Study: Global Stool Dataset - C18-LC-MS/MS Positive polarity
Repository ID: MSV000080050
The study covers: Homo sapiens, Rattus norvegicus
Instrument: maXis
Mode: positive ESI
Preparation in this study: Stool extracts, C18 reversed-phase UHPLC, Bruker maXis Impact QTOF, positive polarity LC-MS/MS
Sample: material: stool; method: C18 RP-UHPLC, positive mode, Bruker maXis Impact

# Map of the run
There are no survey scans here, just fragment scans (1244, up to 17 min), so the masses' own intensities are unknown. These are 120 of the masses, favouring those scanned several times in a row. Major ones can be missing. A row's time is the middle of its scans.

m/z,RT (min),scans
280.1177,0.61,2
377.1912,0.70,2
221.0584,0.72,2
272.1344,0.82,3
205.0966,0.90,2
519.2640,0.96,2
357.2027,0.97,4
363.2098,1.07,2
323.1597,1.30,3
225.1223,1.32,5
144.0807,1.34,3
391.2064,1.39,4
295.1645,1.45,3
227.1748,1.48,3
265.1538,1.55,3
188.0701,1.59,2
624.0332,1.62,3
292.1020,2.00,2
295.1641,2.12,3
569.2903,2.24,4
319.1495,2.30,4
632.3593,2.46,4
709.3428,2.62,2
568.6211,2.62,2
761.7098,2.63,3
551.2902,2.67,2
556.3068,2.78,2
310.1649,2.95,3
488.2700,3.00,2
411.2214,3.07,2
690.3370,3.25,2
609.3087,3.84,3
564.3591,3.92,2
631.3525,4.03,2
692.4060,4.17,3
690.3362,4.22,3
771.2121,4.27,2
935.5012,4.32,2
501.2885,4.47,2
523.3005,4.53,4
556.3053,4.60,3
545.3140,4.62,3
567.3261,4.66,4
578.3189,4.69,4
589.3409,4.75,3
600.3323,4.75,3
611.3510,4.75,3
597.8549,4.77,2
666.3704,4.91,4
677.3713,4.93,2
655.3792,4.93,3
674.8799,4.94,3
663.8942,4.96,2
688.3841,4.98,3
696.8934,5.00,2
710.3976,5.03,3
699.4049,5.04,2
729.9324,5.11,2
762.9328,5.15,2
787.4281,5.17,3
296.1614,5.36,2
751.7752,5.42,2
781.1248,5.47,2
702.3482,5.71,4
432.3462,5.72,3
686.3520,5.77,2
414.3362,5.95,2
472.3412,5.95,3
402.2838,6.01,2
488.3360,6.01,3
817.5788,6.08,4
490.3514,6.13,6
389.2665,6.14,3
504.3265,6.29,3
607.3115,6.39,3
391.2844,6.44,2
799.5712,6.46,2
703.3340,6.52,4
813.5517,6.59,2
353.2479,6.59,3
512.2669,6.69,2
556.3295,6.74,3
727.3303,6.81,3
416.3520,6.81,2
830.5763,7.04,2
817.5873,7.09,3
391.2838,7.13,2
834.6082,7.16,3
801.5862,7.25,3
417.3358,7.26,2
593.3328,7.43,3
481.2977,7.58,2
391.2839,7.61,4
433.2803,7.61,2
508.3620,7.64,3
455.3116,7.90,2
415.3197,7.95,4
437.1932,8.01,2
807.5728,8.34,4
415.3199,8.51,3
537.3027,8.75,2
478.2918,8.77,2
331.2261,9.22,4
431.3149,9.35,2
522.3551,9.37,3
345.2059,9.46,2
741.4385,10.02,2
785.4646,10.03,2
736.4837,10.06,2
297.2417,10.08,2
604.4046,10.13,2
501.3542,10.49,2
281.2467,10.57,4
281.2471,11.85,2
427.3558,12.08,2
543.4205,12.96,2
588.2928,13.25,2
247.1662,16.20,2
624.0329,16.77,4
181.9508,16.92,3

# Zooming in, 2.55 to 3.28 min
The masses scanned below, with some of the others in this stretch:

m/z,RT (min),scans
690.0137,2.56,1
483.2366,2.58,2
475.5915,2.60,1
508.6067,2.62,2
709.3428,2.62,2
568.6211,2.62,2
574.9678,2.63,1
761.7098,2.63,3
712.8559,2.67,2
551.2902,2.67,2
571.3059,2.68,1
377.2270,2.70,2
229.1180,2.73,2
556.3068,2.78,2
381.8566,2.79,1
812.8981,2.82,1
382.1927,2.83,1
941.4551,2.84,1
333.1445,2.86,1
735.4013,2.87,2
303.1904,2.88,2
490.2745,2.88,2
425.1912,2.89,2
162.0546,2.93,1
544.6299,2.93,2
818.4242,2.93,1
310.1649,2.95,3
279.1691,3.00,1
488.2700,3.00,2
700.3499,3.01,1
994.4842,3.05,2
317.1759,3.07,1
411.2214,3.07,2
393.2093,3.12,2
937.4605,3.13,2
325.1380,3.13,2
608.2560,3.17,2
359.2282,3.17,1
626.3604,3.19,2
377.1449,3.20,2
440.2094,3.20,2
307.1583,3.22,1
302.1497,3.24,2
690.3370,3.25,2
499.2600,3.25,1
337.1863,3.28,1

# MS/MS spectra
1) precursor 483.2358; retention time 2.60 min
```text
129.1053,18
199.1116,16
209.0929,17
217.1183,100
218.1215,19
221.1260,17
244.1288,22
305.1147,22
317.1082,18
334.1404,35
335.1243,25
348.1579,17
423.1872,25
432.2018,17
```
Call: Unassigned.

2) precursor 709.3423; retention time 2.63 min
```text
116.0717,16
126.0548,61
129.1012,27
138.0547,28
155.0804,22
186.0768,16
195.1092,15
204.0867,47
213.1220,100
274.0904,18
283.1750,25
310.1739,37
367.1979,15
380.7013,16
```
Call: No annotation.

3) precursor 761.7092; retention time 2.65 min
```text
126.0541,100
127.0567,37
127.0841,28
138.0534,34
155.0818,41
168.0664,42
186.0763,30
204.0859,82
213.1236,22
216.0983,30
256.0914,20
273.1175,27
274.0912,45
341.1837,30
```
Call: No annotation.

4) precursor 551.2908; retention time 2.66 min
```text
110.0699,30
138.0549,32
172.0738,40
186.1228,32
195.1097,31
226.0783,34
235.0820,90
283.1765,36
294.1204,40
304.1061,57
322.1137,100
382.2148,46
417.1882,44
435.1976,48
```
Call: By mass alone: 138.0549 C7H8NO2+.

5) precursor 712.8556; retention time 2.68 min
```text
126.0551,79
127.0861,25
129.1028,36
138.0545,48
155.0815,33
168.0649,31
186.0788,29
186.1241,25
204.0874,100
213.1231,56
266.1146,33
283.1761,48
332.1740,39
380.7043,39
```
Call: By mass alone: 129.1028 C6H13N2O+, 126.0551 C6H8NO2+.

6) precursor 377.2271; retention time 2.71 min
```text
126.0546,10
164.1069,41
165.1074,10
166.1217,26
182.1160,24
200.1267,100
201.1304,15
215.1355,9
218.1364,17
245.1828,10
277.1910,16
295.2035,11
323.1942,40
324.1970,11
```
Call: C17H33N2O7+; most likely C17H32N2O7 as [M+H]+. No structure assigned. Estimated probability 0.76.
Peaks:
- 323.1942 = C17H27N2O4+
- 277.1910 = C16H25N2O2+
- 218.1364 = C10H20NO4+
- 200.1267 = C10H18NO3+
- 182.1160 = C10H16NO2+
- 166.1217 = C10H16NO+
- 164.1069 = C10H14NO+
- 126.0546 = C6H8NO2+

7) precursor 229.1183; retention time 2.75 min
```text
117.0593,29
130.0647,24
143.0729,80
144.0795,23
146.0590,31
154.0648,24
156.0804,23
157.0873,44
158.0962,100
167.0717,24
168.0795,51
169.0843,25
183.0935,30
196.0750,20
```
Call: Not annotated.

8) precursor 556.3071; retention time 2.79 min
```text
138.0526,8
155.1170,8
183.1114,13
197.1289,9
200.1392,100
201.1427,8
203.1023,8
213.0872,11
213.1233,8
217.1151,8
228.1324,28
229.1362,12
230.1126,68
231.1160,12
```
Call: Ion formula probably C24H42N7O8+. Estimated probability 0.52.
Peaks:
- 228.1324 = C10H18N3O3+
- 213.1233 = C10H17N2O3+
- 200.1392 = C9H18N3O2+
- 197.1289 = C10H17N2O2+
- 183.1114 = C9H15N2O2+
- 155.1170 = C8H15N2O+
Structure candidates for C24H41N7O8 [M+H]+, most likely first:
- CC(NC(=O)CN)C(=O)NC(C(=O)NC(C(=O)N1CCCC1C(=O)NC(CC(N)=O)C(=O)O)C(C)C)C(C)C 0.20
- other 0.80

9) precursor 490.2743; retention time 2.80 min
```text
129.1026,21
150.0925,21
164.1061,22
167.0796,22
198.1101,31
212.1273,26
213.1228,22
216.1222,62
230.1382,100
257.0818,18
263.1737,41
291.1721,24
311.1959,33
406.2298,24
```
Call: Ion formula probably C22H40N3O9+. This scan alone may not settle the call. Estimated probability 0.57.
Peaks:
- 311.1959 = C16H27N2O4+
- 263.1737 = C15H23N2O2+
- 257.0818 = C15H13O4+
- 230.1382 = C11H20NO4+
- 216.1222 = C10H18NO4+
- 213.1228 = C10H17N2O3+
- 212.1273 = C11H18NO3+
- 164.1061 = C10H14NO+
- 129.1026 = C6H13N2O+

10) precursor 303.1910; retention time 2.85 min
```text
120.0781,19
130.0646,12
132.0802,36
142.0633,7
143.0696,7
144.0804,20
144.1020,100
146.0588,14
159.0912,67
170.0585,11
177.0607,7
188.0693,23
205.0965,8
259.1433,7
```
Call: C14H27N2O5+; most likely C14H26N2O5 as [M+H]+. No structure assigned. This scan alone may not settle the call. Estimated probability 0.73.
Peaks:
- 205.0965 = C11H13N2O2+
- 159.0912 = C10H11N2+
- 146.0588 = C9H8NO+
- 144.1020 = C7H14NO2+
- 144.0804 = C10H10N+
- 143.0696 = C7H11O3+
- 132.0802 = C9H10N+
- 130.0646 = C9H8N+

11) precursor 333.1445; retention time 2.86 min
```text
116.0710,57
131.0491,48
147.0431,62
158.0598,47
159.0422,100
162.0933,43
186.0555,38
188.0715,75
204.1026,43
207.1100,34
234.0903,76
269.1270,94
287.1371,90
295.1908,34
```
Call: Ion formula probably C17H21N2O5+. This spectrum alone may not be enough to confirm it. Estimated probability 0.66.
Peaks:
- 287.1371 = C16H19N2O3+
- 269.1270 = C16H17N2O2+
- 234.0903 = C16H12NO+
- 204.1026 = C12H14NO2+
- 186.0555 = C11H8NO2+
- 158.0598 = C10H8NO+
- 147.0431 = C9H7O2+
- 131.0491 = C9H7O+
- 116.0710 = C5H10NO2+

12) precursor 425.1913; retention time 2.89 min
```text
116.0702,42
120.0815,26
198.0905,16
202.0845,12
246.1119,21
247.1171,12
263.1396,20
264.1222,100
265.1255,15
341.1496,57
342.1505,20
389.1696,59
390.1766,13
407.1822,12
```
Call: C20H29N2O8+; most likely C20H28N2O8 as [M+H]+. No structure assigned. Estimated probability 0.89. Likely class: Carboxylic acids and derivatives.
Peaks:
- 407.1822 = C20H27N2O7+
- 390.1766 = C20H26N2O6+•
- 389.1696 = C20H25N2O6+
- 341.1496 = C19H21N2O4+
- 264.1222 = C14H18NO4+
- 263.1396 = C14H19N2O3+
- 247.1171 = C11H19O6+
- 246.1119 = C14H16NO3+
- 202.0845 = C12H12NO2+
- 198.0905 = C13H12NO+
- 120.0815 = C8H10N+
- 116.0702 = C5H10NO2+
Structure candidates for C20H28N2O8 [M+H]+, most likely first:
- O=C(CNC(Cc1ccccc1)C(=O)N1CCCC1C(=O)O)C(O)C(O)C(O)CO (in silico) 0.13
- O=C(O)C1CCCN1C(=O)C(Cc1ccccc1)NCC1(O)OC(CO)C(O)C1O (in silico) 0.04
- other 0.83

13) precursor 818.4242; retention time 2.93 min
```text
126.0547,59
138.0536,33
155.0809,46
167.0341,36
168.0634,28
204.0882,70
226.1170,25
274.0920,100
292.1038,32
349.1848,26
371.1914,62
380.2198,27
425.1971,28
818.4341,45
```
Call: No annotation.

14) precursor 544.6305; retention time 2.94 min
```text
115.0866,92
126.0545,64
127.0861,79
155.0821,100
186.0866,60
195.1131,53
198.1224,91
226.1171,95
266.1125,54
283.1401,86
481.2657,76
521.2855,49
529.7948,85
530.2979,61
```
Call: By mass alone: 115.0866 C5H11N2O+.

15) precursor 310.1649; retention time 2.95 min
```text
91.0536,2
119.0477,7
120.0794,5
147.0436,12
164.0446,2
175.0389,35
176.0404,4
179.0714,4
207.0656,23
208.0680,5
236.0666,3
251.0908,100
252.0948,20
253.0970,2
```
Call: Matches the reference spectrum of Sinapine. Formula C16H24NO5, ion [M]+, structure COc1cc(C=CC(=O)OCC[N+](C)(C)C)cc(OC)c1O. Stereochemistry is not determined.
Peaks:
- 251.0908 = C13H15O5+ (*CCOC(=O)C=Cc1cc(OC)c(O)c(OC)c1)
- 207.0656 = C11H11O4+ (*C(=O)C=Cc1cc(OC)c(O)c(OC)c1)
- 147.0436 = C9H7O2+ coumaroyl acylium
- 119.0477 = C8H7O+

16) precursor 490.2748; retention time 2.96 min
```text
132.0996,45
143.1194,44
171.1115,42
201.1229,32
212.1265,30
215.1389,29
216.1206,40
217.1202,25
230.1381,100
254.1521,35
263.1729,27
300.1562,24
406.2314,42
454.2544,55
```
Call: C22H40N3O9+; most likely C22H39N3O9 as [M+H]+. No structure assigned. This scan alone may not settle the call. Estimated probability 0.72.
Peaks:
- 454.2544 = C22H36N3O7+
- 406.2314 = C21H32N3O5+
- 263.1729 = C15H23N2O2+
- 254.1521 = C17H20NO+
- 230.1381 = C11H20NO4+
- 215.1389 = C10H19N2O3+
- 212.1265 = C11H18NO3+
- 201.1229 = C9H17N2O3+
- 171.1115 = C8H15N2O2+

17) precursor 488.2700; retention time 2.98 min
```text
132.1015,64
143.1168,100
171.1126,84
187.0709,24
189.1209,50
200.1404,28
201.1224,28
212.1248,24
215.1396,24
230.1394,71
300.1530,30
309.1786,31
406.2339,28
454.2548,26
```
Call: C21H38N5O8+; most likely C21H37N5O8 as [M+H]+. No structure assigned. This scan alone may not settle the call. Estimated probability 0.88.
Peaks:
- 300.1530 = C13H22N3O5+
- 215.1396 = C10H19N2O3+
- 212.1248 = C6H18N3O5+
- 201.1224 = C9H17N2O3+
- 187.0709 = C7H11N2O4+
- 171.1126 = C8H15N2O2+
- 143.1168 = C7H15N2O+
- 132.1015 = C6H14NO2+

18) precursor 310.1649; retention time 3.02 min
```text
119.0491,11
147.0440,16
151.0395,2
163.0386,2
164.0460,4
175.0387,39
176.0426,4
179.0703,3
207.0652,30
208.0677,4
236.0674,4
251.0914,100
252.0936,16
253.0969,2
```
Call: Putatively Sinapine (C16H24NO5, [M]+): COc1cc(C=CC(=O)OCC[N+](C)(C)C)cc(OC)c1O. Belongs to Phenylpropanoids and polyketides / Cinnamic acids and derivatives.
Peaks:
- 251.0914 = C13H15O5+ (*CCOC(=O)C=Cc1cc(OC)c(O)c(OC)c1)
- 207.0652 = C11H11O4+ (*C(=O)C=Cc1cc(OC)c(O)c(OC)c1)
- 179.0703 = C10H11O3+ (*C=Cc1cc(OC)c(O)c(OC)c1)
- 163.0386 = C9H7O3+ caffeoyl acylium
- 151.0395 = C8H7O3+
- 147.0440 = C9H7O2+ coumaroyl acylium
- 119.0491 = C8H7O+

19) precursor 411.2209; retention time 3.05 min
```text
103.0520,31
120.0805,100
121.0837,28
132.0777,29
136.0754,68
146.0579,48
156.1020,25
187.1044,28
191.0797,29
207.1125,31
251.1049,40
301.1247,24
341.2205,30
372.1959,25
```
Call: By mass alone: 156.1020 C8H14NO2+, 120.0805 C8H10N+.

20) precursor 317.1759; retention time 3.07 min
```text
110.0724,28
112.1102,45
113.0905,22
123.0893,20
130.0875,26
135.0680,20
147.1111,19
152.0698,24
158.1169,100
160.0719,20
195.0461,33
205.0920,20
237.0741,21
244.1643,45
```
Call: By mass alone: 147.1111 C6H15N2O2+.

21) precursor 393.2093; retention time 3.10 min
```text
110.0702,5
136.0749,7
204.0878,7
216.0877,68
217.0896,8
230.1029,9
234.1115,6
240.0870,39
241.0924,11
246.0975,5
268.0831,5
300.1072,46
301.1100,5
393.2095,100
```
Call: Ion formula probably C19H29N4O5+. This scan alone may not settle the call. Estimated probability 0.68.
Peaks:
- 393.2095 = C19H29N4O5+ (precursor)
- 300.1072 = C16H16N2O4+•
- 240.0870 = C11H14NO5+
- 234.1115 = C13H16NO3+
- 230.1029 = C10H16NO5+
- 216.0877 = C12H12N2O2+•
- 136.0749 = C8H10NO+
- 110.0702 = C5H8N3+

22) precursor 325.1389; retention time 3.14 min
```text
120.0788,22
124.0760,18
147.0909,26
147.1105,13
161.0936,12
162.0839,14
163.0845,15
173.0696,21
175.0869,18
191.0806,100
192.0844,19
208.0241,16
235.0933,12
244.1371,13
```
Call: Neutral losses: C6H10O5 to 163.0845. By mass alone: 147.0909 C9H11N2+, 124.0760 C7H10NO+. Candidate ion formulas, none certain: C15H21N2O6+ 0.31.

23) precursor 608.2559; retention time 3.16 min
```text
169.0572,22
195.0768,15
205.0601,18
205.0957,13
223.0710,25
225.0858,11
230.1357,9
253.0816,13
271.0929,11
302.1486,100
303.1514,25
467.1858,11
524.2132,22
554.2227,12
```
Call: Ion formula probably C27H38N5O11+. This ion alone may not settle the call. Estimated probability 0.59.
Peaks:
- 554.2227 = C27H32N5O8+
- 302.1486 = C16H20N3O3+
- 271.0929 = C11H15N2O6+
- 253.0816 = C11H13N2O5+
- 225.0858 = C10H13N2O4+
- 223.0710 = C10H11N2O4+
- 205.0957 = C11H13N2O2+
- 205.0601 = C10H9N2O3+
- 195.0768 = C9H11N2O3+

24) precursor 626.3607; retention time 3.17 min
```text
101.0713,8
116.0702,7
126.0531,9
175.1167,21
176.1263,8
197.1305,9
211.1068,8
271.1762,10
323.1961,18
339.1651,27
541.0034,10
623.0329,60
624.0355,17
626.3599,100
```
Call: By mass alone: 116.0702 C5H10NO2+, 101.0713 C4H9N2O+.

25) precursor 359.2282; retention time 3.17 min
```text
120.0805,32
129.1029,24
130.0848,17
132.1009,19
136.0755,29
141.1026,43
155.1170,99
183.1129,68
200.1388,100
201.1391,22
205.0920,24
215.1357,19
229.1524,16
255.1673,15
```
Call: Ion formula probably C16H31N4O5+. Estimated probability 0.52.
Peaks:
- 255.1673 = C8H23N4O5+
- 229.1524 = C11H21N2O3+
- 205.0920 = C6H13N4O4+
- 201.1391 = C13H17N2+
- 200.1388 = C9H18N3O2+
- 183.1129 = C9H15N2O2+
- 155.1170 = C8H15N2O+
- 141.1026 = C7H13N2O+
- 136.0755 = C8H10NO+
- 132.1009 = C6H14NO2+
- 129.1029 = C6H13N2O+
- 120.0805 = C8H10N+
Structure candidates for C16H30N4O5 [M+H]+, most likely first:
- Ile-Asn-Ile, CCC(C)C(N)C(=O)NC(CC(N)=O)C(=O)NC(C(=O)O)C(C)CC 0.05
- Ile-Asn-Leu, CCC(C)C(N)C(=O)NC(CC(N)=O)C(=O)NC(CC(C)C)C(=O)O 0.05
- Leu-Asn-Ile, CCC(C)C(NC(=O)C(CC(N)=O)NC(=O)C(N)CC(C)C)C(=O)O 0.05
- Asn-Leu-Leu, CC(C)CC(NC(=O)C(CC(C)C)NC(=O)C(N)CC(N)=O)C(=O)O 0.05
- Leu-Asn-Leu, CC(C)CC(N)C(=O)NC(CC(N)=O)C(=O)NC(CC(C)C)C(=O)O 0.04
- other 0.76

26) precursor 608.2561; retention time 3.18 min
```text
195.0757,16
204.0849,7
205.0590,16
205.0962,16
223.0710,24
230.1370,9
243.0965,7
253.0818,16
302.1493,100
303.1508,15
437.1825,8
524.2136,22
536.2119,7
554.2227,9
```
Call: No annotation.

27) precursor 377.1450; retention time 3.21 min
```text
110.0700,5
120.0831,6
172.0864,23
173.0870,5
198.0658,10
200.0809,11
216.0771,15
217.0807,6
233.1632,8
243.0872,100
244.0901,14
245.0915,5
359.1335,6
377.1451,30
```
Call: [M+H]+ of C17H20N4O6: Riboflavin, Cc1cc2nc3c(=O)[nH]c(=O)nc-3n(CC(O)C(O)C(O)CO)c2cc1C. Estimated probability 0.90.
Peaks:
- 359.1335 = C17H19N4O5+
- 233.1632 = C14H21N2O+
- 216.0771 = C11H10N3O2+
- 200.0809 = C11H10N3O+
- 198.0658 = C11H8N3O+
- 172.0864 = C10H10N3+
- 110.0700 = C5H8N3+
Structure candidates for C17H20N4O6 [M+H]+, most likely first:
- Riboflavin, Cc1cc2nc3c(=O)[nH]c(=O)nc-3n(CC(O)C(O)C(O)CO)c2cc1C 0.90
- other 0.10

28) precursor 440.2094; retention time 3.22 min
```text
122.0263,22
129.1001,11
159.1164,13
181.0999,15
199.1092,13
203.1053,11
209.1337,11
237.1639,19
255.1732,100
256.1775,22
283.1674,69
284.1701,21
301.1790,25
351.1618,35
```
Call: By mass alone: 159.1164 C12H15+.

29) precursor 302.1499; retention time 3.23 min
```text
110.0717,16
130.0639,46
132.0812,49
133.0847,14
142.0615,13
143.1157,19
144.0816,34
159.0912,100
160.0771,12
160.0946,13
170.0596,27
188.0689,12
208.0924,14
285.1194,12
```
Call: Tentatively trp-pro, NC(Cc1c[nH]c2ccccc12)C(=O)N1CCCC1C(=O)O or a related isomer (C16H19N3O3, [M+H]+). Estimated probability 0.56. Likely class: Carboxylic acids and derivatives.
Peaks:
- 188.0689 = C11H10NO2+
- 170.0596 = C11H8NO+
- 159.0912 = C10H11N2+
- 142.0615 = C5H8N3O2+
- 132.0812 = C9H10N+
- 130.0639 = C9H8N+
- 110.0717 = C5H8N3+
Structure candidates for C16H19N3O3 [M+H]+, most likely first:
- trp-pro, NC(Cc1c[nH]c2ccccc12)C(=O)N1CCCC1C(=O)O 0.41
- other 0.59

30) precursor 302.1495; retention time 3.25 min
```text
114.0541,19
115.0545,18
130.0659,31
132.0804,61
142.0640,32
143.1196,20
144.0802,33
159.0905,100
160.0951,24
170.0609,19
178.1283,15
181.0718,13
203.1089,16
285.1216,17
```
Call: Ion formula probably C16H20N3O3+. Estimated probability 0.79. Likely class: Carboxylic acids and derivatives.
Peaks:
- 285.1216 = C16H17N2O3+
- 181.0718 = C9H11NO3+•
- 159.0905 = C10H11N2+
- 144.0802 = C10H10N+
- 142.0640 = C10H8N+
- 132.0804 = C9H10N+
- 130.0659 = C9H8N+
- 115.0545 = C9H7+
- 114.0541 = C5H8NO2+

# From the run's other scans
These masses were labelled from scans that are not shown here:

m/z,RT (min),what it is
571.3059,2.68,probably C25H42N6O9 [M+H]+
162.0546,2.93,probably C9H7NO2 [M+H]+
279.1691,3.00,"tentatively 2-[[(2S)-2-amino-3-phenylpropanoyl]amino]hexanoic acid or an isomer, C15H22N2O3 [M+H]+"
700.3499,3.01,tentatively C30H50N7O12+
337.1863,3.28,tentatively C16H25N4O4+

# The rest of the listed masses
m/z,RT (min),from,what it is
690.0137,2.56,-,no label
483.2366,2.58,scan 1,no label
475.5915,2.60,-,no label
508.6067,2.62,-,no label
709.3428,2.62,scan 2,no label
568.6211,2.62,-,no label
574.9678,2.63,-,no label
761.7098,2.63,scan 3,no label
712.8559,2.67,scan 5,no label
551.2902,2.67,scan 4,no label
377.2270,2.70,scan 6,probably C17H32N2O7 [M+H]+
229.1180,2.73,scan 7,no label
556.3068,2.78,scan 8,tentatively C24H42N7O8+
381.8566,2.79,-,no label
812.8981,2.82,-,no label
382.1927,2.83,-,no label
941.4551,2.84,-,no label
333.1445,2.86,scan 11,tentatively C17H21N2O5+
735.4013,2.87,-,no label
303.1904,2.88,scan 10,probably C14H26N2O5 [M+H]+
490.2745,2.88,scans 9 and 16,probably C22H39N3O9 [M+H]+
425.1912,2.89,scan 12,probably C20H28N2O8 [M+H]+
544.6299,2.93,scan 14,no label
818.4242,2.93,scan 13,no label
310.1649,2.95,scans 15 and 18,"putatively Sinapine, C16H24NO5 [M]+"
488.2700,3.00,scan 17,probably C21H37N5O8 [M+H]+
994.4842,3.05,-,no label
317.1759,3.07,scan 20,no label
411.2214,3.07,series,"likely a PEG-type polymer or detergent, in a series 44.026 Da apart in neutral mass"
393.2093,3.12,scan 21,tentatively C19H29N4O5+
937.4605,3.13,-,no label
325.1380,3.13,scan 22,no label
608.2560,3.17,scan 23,tentatively C27H38N5O11+
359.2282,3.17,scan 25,tentatively C16H31N4O5+
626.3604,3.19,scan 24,no label
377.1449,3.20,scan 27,"Riboflavin, C17H20N4O6 [M+H]+"
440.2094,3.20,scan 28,no label
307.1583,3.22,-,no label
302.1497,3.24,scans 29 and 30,"tentatively trp-pro or an isomer, C16H19N3O3 [M+H]+"
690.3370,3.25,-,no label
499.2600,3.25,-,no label